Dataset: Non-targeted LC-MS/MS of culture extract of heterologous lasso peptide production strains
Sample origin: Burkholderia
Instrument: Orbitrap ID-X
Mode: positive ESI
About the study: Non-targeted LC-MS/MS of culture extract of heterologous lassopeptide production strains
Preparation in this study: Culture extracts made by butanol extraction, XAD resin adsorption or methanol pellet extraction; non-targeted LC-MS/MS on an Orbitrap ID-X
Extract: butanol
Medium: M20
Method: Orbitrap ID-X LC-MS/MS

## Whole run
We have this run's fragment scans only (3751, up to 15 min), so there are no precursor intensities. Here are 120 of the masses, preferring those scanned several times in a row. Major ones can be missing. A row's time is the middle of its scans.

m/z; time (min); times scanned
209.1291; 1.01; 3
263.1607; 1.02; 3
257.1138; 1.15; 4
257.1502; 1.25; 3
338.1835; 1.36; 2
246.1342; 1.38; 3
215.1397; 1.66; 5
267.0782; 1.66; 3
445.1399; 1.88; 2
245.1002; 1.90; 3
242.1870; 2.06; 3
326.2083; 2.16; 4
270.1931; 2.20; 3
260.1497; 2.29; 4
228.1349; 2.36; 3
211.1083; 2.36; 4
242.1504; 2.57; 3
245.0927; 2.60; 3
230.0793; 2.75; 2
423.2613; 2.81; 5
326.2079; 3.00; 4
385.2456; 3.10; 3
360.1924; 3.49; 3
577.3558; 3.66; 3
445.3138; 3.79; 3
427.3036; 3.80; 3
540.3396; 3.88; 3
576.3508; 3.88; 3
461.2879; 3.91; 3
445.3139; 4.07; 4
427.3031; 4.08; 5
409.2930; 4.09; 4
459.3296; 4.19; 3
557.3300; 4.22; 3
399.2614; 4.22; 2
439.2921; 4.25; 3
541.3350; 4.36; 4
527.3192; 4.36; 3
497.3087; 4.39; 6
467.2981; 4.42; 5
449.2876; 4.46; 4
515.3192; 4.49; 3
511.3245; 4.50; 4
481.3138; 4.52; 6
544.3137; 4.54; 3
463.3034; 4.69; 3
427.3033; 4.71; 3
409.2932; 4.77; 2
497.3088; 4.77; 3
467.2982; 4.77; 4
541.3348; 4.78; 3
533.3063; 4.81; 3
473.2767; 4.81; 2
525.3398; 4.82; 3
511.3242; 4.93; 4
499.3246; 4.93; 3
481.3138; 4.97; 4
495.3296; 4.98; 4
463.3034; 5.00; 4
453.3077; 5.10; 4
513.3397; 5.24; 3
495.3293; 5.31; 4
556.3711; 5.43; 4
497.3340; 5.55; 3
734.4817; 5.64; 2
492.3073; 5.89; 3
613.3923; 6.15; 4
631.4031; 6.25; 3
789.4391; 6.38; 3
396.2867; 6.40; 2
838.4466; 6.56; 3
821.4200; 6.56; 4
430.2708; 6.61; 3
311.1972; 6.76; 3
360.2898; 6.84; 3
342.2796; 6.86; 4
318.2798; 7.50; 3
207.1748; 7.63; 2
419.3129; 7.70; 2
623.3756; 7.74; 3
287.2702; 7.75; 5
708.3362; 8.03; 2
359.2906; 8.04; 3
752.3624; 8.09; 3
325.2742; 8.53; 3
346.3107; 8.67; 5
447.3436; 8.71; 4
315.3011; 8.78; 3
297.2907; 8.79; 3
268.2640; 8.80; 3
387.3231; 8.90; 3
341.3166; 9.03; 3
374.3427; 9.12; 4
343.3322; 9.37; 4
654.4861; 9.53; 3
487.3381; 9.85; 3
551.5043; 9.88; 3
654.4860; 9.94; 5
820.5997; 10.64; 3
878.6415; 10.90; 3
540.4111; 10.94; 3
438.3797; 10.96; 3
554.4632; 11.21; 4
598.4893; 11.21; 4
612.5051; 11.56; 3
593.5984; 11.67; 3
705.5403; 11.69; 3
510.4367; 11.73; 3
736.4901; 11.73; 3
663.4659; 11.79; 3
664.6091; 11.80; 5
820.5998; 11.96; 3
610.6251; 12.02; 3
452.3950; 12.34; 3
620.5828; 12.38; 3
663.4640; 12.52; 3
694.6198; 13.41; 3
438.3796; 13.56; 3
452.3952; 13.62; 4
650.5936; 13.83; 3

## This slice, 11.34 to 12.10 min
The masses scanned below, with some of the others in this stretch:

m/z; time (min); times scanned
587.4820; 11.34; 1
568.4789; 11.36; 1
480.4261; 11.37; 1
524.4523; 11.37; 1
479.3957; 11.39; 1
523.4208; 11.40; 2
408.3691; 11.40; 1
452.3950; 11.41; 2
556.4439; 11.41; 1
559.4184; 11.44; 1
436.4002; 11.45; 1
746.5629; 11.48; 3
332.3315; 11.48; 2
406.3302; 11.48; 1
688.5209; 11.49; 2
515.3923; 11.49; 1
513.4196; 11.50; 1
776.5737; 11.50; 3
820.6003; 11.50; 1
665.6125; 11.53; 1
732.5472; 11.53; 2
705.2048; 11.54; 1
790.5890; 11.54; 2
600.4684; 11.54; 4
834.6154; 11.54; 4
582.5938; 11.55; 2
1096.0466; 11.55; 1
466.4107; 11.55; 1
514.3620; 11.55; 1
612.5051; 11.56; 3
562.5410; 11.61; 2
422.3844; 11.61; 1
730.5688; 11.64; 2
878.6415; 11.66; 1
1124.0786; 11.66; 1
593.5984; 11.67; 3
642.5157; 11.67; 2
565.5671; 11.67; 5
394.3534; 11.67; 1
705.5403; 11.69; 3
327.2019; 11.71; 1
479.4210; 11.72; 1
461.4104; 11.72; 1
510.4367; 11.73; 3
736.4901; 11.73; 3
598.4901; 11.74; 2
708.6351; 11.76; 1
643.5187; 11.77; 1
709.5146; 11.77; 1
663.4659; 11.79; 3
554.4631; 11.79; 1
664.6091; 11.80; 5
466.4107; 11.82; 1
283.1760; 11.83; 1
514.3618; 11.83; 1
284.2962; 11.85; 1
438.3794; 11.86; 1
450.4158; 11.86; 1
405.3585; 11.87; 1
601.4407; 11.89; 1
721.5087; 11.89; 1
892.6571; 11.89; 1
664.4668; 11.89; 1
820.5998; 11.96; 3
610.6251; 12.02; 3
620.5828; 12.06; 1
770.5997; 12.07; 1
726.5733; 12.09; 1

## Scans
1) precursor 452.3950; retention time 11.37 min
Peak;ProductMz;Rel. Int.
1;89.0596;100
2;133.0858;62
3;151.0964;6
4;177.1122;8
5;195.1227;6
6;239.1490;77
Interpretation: [M+NH4]+ of C24H50O6; probably CCCCCCCCCCCCCCOCCOCCOCCOCCOCCO or a near isomer. Likely class: Organooxygen compounds.
Fragment ions: 151.0964 = C6H15O4+; 195.1227 = C8H19O5+; 239.1490 = C10H23O6+

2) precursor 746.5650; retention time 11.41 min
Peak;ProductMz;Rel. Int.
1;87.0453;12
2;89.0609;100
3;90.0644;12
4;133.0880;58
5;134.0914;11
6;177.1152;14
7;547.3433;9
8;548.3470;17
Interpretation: Tentative composition C37H80NO13+.

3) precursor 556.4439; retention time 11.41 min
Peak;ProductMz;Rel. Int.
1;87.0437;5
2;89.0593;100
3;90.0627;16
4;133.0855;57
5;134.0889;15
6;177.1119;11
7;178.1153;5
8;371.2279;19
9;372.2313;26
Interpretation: [M+NH4]+ of C28H58O9; probably Octaethylene glycol monododecyl ether, CCCCCCCCCCCCOCCOCCOCCOCCOCCOCCOCCOCCO or a near isomer. Likely class: Organooxygen compounds.
Fragment ions: 87.0437 = C4H7O2+; 89.0593 = C4H9O2+; 133.0855 = C6H13O3+; 177.1119 = C8H17O4+; 371.2279 = C16H35O9+

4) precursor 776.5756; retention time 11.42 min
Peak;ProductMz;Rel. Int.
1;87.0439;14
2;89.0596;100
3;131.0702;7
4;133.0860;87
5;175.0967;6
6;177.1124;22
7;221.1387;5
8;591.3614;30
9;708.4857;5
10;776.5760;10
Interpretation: Tentative composition C38H82NO14+. Likely class: Organooxygen compounds.
Fragment ions: 87.0439 = C4H7O2+; 89.0596 = C4H9O2+; 131.0702 = C6H11O3+; 133.0860 = C6H13O3+; 175.0967 = C8H15O4+; 177.1124 = C8H17O4+; 221.1387 = C10H21O5+; 591.3614 = C26H55O14+; 776.5760 = C38H82NO14+ (precursor)
Possible structures for C38H78O14 [M+NH4]+ (probability): CCCCCCCCCCCCOCCOCCOCCOCCOCCOCCOCCOCCOCCOCCOCCOCCOCCO: 0.42; not listed: 0.58

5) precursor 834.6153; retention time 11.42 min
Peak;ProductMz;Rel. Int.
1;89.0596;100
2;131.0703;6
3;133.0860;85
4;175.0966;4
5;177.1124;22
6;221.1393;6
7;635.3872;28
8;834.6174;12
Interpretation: Ion C41H88NO15+, likely [M+NH4]+ of C41H84O15; structure open. Likely class: Organooxygen compounds. A better scan would help confirm this.
Fragment ions: 89.0596 = C4H9O2+; 131.0703 = C6H11O3+; 133.0860 = C6H13O3+; 175.0966 = C8H15O4+; 177.1124 = C8H17O4+; 221.1393 = C10H21O5+; 635.3872 = C28H59O15+; 834.6174 = C41H88NO15+ (precursor)
Possible structures for C41H84O15 [M+NH4]+ (probability): CCCCCCCCCCCCCOCCOCCOCCOCCOCCOCCOCCOCCOCCOCCOCCOCCOCCOCCO: 0.35; CC(C)CCCCCCCCCCOCCOCCOCCOCCOCCOCCOCCOCCOCCOCCOCCOCCOCCOCCO: 0.03; not listed: 0.62

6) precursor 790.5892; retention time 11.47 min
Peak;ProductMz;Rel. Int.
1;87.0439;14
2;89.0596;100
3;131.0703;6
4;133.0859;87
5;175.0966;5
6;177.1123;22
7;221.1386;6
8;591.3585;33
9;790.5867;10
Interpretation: Ion C39H84NO14+, likely [M+NH4]+ of C39H80O14; structure open. Likely class: Organooxygen compounds.
Fragment ions: 87.0439 = C4H7O2+; 89.0596 = C4H9O2+; 131.0703 = C6H11O3+; 133.0859 = C6H13O3+; 175.0966 = C8H15O4+; 177.1123 = C8H17O4+; 221.1386 = C10H21O5+; 591.3585 = C26H55O14+; 790.5867 = C39H84NO14+ (precursor)

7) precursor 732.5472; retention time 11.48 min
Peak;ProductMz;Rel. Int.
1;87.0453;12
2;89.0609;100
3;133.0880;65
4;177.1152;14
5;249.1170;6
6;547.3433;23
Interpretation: Tentative composition C36H78NO13+. A better scan would help confirm this.

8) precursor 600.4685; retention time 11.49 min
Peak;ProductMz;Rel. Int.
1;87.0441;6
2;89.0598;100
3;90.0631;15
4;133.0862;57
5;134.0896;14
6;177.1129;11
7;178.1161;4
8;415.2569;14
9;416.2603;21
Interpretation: [M+NH4]+ of C30H62O10; probably Polidocanol, CCCCCCCCCCCCOCCOCCOCCOCCOCCOCCOCCOCCOCCO or a near isomer. Likely class: Organooxygen compounds.
Fragment ions: 87.0441 = C4H7O2+; 89.0598 = C4H9O2+; 133.0862 = C6H13O3+; 177.1129 = C8H17O4+

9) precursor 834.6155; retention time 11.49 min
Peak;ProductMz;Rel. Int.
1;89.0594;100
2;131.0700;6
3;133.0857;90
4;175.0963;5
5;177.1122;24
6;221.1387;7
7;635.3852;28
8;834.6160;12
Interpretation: Ion C41H88NO15+, likely [M+NH4]+ of C41H84O15; structure open. Likely class: Organooxygen compounds. A better scan would help confirm this.
Fragment ions: 89.0594 = C4H9O2+; 131.0700 = C6H11O3+; 133.0857 = C6H13O3+; 175.0963 = C8H15O4+; 177.1122 = C8H17O4+; 221.1387 = C10H21O5+; 635.3852 = C28H59O15+; 834.6160 = C41H88NO15+ (precursor)
Possible structures for C41H84O15 [M+NH4]+ (probability): CCCCCCCCCCCCCOCCOCCOCCOCCOCCOCCOCCOCCOCCOCCOCCOCCOCCOCCO: 0.35; CC(C)CCCCCCCCCCOCCOCCOCCOCCOCCOCCOCCOCCOCCOCCOCCOCCOCCOCCO: 0.03; not listed: 0.62

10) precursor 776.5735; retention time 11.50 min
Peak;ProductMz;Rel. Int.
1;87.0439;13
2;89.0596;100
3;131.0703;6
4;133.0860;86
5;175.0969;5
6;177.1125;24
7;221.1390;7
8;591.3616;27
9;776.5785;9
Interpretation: Tentative composition C38H82NO14+. Likely class: Organooxygen compounds.
Fragment ions: 87.0439 = C4H7O2+; 89.0596 = C4H9O2+; 131.0703 = C6H11O3+; 133.0860 = C6H13O3+; 175.0969 = C8H15O4+; 177.1125 = C8H17O4+; 221.1390 = C10H21O5+; 591.3616 = C26H55O14+; 776.5785 = C38H82NO14+ (precursor)
Possible structures for C38H78O14 [M+NH4]+ (probability): CCCCCCCCCCCCOCCOCCOCCOCCOCCOCCOCCOCCOCCOCCOCCOCCOCCO: 0.42; not listed: 0.58

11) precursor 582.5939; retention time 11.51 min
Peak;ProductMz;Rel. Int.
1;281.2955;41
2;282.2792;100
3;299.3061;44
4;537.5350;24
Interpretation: [M+NH4]+ of C36H72N2O2; a weak lead is N-[2-(hexadecanoylamino)ethyl]octadecanamide, CCCCCCCCCCCCCCCCCC(=O)NCCNC(=O)CCCCCCCCCCCCCCC or something close to it.
Fragment ions: 281.2955 = C18H37N2+; 282.2792 = C18H36NO+; 299.3061 = C18H39N2O+; 537.5350 = C34H69N2O2+

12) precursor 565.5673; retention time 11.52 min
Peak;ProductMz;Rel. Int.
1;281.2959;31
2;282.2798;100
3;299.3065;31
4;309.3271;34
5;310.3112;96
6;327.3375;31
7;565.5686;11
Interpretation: [M+H]+ of C36H72N2O2; probably N-[2-(hexadecanoylamino)ethyl]octadecanamide, CCCCCCCCCCCCCCCCCC(=O)NCCNC(=O)CCCCCCCCCCCCCCC or a near isomer. Likely class: Fatty Acyls.
Fragment ions: 281.2959 = C18H37N2+; 282.2798 = C18H36NO+; 299.3065 = C18H39N2O+; 309.3271 = C20H41N2+; 310.3112 = C20H40NO+; 327.3375 = C20H43N2O+; 565.5686 = C36H73N2O2+ (precursor)

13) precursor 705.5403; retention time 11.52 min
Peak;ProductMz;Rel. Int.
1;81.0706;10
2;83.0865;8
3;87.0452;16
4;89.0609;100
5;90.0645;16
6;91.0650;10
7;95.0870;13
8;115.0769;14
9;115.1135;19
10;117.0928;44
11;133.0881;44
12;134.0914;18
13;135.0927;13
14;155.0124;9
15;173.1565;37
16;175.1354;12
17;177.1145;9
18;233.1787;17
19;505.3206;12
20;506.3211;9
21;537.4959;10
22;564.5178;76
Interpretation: Low-mass fragments fit 81.0706 C6H9+. No formula scored well. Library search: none.

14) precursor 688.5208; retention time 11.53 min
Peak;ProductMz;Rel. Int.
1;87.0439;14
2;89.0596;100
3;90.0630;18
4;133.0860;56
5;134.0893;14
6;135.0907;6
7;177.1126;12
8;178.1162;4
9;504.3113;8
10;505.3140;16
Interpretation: Ion C34H74NO12+, likely [M+NH4]+ of C34H70O12; structure open. Likely class: Organooxygen compounds.
Fragment ions: 87.0439 = C4H7O2+; 89.0596 = C4H9O2+; 133.0860 = C6H13O3+; 177.1126 = C8H17O4+
Possible structures for C34H70O12 [M+NH4]+ (probability): CCCCCCCCCCCCOCCOCCOCCOCCOCCOCCOCCOCCOCCOCCOCCO: 0.36; CCCCCCCCCCC(C)OCCOCCOCCOCCOCCOCCOCCOCCOCCOCCOCCO (in silico): 0.04; not listed: 0.60

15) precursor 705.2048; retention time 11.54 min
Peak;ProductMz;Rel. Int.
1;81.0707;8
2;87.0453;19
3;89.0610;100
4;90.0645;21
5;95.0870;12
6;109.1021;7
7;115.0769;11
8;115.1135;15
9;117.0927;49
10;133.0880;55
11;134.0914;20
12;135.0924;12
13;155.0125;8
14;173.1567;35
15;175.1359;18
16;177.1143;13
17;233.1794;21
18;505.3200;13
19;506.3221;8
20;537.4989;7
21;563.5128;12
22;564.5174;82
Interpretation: Low-mass fragments fit 135.0924 C8H11N2+. No formula scored well. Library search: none.

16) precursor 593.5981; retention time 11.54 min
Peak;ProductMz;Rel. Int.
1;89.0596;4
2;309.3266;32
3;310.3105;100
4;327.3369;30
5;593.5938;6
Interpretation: [M+H]+ of C38H76N2O2; probably CCCCCCCCCCCCCCCCCC(=O)NCCNC(=O)CCCCCCCCCCCCCCCCC or a near isomer. Likely class: Fatty Acyls.
Fragment ions: 309.3266 = C20H41N2+; 310.3105 = C20H40NO+; 327.3369 = C20H43N2O+; 593.5938 = C38H77N2O2+ (precursor)

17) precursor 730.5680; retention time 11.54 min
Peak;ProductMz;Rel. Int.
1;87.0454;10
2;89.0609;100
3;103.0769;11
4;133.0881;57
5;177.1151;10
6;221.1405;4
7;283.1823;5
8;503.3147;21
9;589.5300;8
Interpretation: Tentative composition C37H80NO12+.

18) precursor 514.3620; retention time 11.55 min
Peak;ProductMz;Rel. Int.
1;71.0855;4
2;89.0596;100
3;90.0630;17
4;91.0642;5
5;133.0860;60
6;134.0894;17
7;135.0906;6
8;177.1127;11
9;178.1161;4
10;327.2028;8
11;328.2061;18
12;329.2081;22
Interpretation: Low-mass fragments fit 133.0860 C6H13O3+, 89.0596 C4H9O2+. Commonly read as 133.0860 (polyethylene glycol unit), 89.0596 (polyethylene glycol unit), though other structures fit. No formula scored well. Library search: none.

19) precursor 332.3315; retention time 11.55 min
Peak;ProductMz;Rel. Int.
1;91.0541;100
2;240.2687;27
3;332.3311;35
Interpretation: [M]+ of C23H42N; a weak lead is Benzyl-dimethyl-tetradecylammonium, CCCCCCCCCCCCCC[N+](C)(C)Cc1ccccc1 or something close to it. Likely class: Benzene and substituted derivatives.
Fragment ions: 91.0541 = C7H7+; 240.2687 = C16H34N+; 332.3311 = C23H42N+ (precursor)

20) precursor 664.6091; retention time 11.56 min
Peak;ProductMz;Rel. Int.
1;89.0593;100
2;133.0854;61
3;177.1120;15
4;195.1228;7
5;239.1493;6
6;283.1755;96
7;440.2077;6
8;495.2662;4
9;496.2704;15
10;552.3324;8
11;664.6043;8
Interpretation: Tentative composition C38H82NO7+.
Fragment ions: 195.1228 = C8H19O5+; 239.1493 = C10H23O6+; 283.1755 = C12H27O7+; 664.6043 = C38H82NO7+ (precursor)
Possible structures for C38H78O7 [M+NH4]+ (probability): CCCCCCCCCCCCCOCCOCCOCCOCCOCCOCCOCCCCCCCCCCCCC: 0.13; CCCCCCCCCCCCCCCCCCCCCCCCCCOCCOCCOCCOCCOCCOCCO (in silico): 0.06; not listed: 0.81

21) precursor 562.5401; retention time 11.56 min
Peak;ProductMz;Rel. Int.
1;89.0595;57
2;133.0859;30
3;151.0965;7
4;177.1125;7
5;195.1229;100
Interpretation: Low-mass fragments fit 133.0859 C6H13O3+, 89.0595 C4H9O2+. Commonly read as 133.0859 (polyethylene glycol unit), 89.0595 (polyethylene glycol unit), though other structures fit. No formula scored well. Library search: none.

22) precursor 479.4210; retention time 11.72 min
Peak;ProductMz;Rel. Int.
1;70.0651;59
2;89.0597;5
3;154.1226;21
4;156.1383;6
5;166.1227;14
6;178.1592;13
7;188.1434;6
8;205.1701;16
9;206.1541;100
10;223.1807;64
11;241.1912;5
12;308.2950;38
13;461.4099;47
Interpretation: The ion is C29H55N2O3+.
Fragment ions: 70.0651 = C4H8N+; 154.1226 = C9H16NO+; 156.1383 = C9H18NO+; 166.1227 = C10H16NO+; 178.1592 = C12H20N+; 188.1434 = C13H18N+; 205.1701 = C13H21N2+; 206.1541 = C13H20NO+; 223.1807 = C13H23N2O+; 241.1912 = C13H25N2O2+; 308.2950 = C20H38NO+; 461.4099 = C29H53N2O2+

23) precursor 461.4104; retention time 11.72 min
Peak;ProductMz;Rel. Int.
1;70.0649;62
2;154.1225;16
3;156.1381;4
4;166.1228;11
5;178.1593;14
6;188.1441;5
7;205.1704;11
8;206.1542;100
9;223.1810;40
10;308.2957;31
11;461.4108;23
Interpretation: The ion is C29H53N2O2+.
Fragment ions: 70.0649 = C4H8N+; 154.1225 = C9H16NO+; 156.1381 = C9H18NO+; 166.1228 = C10H16NO+; 178.1593 = C12H20N+; 188.1441 = C13H18N+; 205.1704 = C13H21N2+; 206.1542 = C13H20NO+; 223.1810 = C13H23N2O+; 308.2957 = C20H38NO+; 461.4108 = C29H53N2O2+ (precursor)

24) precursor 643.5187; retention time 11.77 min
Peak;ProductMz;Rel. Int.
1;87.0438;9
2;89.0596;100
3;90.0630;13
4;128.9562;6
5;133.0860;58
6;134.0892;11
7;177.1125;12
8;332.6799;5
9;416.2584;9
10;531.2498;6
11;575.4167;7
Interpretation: Ion C33H72NO10+, likely [M+NH4]+ of C33H68O10; structure open. What was isolated is the M+1 isotope of that ion.

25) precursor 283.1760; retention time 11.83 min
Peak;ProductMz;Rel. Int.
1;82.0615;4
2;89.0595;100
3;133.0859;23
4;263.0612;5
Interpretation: The ion is C12H27O7+. Likely class: Organooxygen compounds. Possibly formed in the source.
Fragment ions: 89.0595 = C4H9O2+; 133.0859 = C6H13O3+

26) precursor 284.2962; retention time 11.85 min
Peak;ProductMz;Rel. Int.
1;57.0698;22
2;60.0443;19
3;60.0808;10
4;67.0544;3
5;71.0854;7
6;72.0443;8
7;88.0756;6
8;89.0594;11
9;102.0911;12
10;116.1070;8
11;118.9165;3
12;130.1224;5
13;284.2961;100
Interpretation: The ion is C18H38NO+. Possibly formed in the source.
Fragment ions: 57.0698 = C4H9+; 60.0443 = C2H6NO+; 60.0808 = C3H10N+; 67.0544 = C5H7+; 71.0854 = C5H11+; 72.0443 = C3H6NO+; 88.0756 = C4H10NO+; 102.0911 = C5H12NO+; 116.1070 = C6H14NO+; 130.1224 = C7H16NO+; 284.2961 = C18H38NO+ (precursor)

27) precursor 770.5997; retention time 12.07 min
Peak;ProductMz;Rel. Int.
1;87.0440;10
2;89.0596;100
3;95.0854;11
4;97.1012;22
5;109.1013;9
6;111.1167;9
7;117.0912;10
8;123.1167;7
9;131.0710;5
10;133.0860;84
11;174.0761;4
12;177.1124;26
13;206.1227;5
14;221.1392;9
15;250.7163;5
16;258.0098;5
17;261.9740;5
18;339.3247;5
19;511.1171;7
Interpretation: Ion C40H84NO12+, likely [M+NH4]+ of C40H80O12; structure open. Likely class: Organooxygen compounds.
Fragment ions: 87.0440 = C4H7O2+; 89.0596 = C4H9O2+; 95.0854 = C7H11+; 97.1012 = C7H13+; 109.1013 = C8H13+; 111.1167 = C8H15+; 117.0912 = C6H13O2+; 123.1167 = C9H15+; 131.0710 = C6H11O3+; 133.0860 = C6H13O3+; 174.0761 = C7H12NO4+; 177.1124 = C8H17O4+; 221.1392 = C10H21O5+; 339.3247 = C22H43O2+
Possible structures for C40H80O12 [M+NH4]+ (probability): CCCCCCCCC=CCCCCCCCCOCCOCCOCCOCCOCCOCCOCCOCCOCCOCCOCCO (in silico): 0.20; not listed: 0.80

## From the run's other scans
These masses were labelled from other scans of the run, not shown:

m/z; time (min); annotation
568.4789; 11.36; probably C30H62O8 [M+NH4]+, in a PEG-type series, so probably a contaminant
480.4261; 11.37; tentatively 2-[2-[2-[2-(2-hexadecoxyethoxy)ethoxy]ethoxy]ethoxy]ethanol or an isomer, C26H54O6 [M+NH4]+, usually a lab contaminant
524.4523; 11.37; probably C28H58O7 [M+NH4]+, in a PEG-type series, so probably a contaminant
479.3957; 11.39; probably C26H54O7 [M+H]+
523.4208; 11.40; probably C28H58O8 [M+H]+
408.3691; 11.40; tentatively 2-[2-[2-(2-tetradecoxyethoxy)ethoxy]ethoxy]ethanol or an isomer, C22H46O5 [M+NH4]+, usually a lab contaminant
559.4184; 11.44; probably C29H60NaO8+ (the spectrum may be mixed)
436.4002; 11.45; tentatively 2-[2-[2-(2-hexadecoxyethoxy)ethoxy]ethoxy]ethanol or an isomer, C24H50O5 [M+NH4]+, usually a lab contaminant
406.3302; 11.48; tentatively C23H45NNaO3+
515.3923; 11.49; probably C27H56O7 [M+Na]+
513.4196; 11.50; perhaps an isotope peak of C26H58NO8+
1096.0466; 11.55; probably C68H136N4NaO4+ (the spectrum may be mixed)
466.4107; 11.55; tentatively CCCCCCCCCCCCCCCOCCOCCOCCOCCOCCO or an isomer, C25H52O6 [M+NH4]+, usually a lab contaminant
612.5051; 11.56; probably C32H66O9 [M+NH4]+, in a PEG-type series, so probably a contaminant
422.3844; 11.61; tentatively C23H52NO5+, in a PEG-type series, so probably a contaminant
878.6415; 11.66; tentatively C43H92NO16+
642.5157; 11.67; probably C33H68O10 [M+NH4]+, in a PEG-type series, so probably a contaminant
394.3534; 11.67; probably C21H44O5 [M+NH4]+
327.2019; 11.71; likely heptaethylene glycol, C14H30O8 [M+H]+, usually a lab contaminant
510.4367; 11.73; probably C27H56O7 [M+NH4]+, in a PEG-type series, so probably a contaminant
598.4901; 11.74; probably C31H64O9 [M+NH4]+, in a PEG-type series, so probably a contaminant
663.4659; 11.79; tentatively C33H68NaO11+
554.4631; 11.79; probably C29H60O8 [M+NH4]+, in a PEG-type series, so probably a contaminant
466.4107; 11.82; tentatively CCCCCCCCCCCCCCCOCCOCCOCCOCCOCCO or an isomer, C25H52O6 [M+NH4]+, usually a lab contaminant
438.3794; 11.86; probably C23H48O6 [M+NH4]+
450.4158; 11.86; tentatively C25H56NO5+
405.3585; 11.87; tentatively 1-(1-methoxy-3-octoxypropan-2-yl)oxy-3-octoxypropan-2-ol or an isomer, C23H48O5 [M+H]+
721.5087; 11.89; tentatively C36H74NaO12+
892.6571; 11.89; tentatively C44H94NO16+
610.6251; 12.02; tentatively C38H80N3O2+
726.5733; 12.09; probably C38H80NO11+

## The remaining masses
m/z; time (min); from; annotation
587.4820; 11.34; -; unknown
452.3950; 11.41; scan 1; likely CCCCCCCCCCCCCCOCCOCCOCCOCCOCCO or an isomer, C24H50O6 [M+NH4]+, usually a lab contaminant
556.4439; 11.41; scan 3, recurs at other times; likely Octaethylene glycol monododecyl ether or an isomer, C28H58O9 [M+NH4]+, usually a lab contaminant (perhaps background, or a peak's tail)
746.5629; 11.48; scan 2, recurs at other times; tentatively C37H80NO13+ (perhaps background, or a peak's tail)
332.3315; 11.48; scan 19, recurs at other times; tentatively Benzyl-dimethyl-tetradecylammonium or an isomer, C23H42N [M]+, usually a lab contaminant (perhaps background, or a peak's tail)
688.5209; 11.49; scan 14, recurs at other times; probably C34H70O12 [M+NH4]+ (perhaps background, or a peak's tail)
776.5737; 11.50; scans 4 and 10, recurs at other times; tentatively C38H82NO14+ (perhaps background, or a peak's tail)
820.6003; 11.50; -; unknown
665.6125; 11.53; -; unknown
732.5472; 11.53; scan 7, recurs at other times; tentatively C36H78NO13+ (perhaps background, or a peak's tail)
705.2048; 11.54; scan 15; unknown
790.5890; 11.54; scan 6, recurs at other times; probably C39H80O14 [M+NH4]+ (perhaps background, or a peak's tail)
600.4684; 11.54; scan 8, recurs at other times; likely Polidocanol or an isomer, C30H62O10 [M+NH4]+, usually a lab contaminant (perhaps background, or a peak's tail)
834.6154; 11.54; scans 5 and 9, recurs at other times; probably C41H84O15 [M+NH4]+ (perhaps background, or a peak's tail)
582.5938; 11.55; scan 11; tentatively N-[2-(hexadecanoylamino)ethyl]octadecanamide or an isomer, C36H72N2O2 [M+NH4]+, usually a lab contaminant
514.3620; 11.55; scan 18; unknown
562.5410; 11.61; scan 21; unknown
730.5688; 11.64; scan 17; tentatively C37H80NO12+, in a PEG-type series, so probably a contaminant
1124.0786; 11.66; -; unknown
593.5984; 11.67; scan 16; likely CCCCCCCCCCCCCCCCCC(=O)NCCNC(=O)CCCCCCCCCCCCCCCCC or an isomer, C38H76N2O2 [M+H]+, usually a lab contaminant
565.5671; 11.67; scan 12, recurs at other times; likely N-[2-(hexadecanoylamino)ethyl]octadecanamide or an isomer, C36H72N2O2 [M+H]+, usually a lab contaminant (perhaps background, or a peak's tail)
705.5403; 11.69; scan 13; unknown
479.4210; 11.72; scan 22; C29H55N2O3+
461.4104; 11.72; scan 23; C29H53N2O2+
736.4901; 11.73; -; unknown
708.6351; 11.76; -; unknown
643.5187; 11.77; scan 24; perhaps an isotope peak of C33H72NO10+
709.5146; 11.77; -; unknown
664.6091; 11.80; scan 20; tentatively C38H82NO7+
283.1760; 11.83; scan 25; C12H27O7+
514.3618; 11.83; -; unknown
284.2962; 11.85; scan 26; C18H38NO+
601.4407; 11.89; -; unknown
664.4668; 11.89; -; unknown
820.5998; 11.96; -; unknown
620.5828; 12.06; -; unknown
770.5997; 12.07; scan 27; probably C40H80O12 [M+NH4]+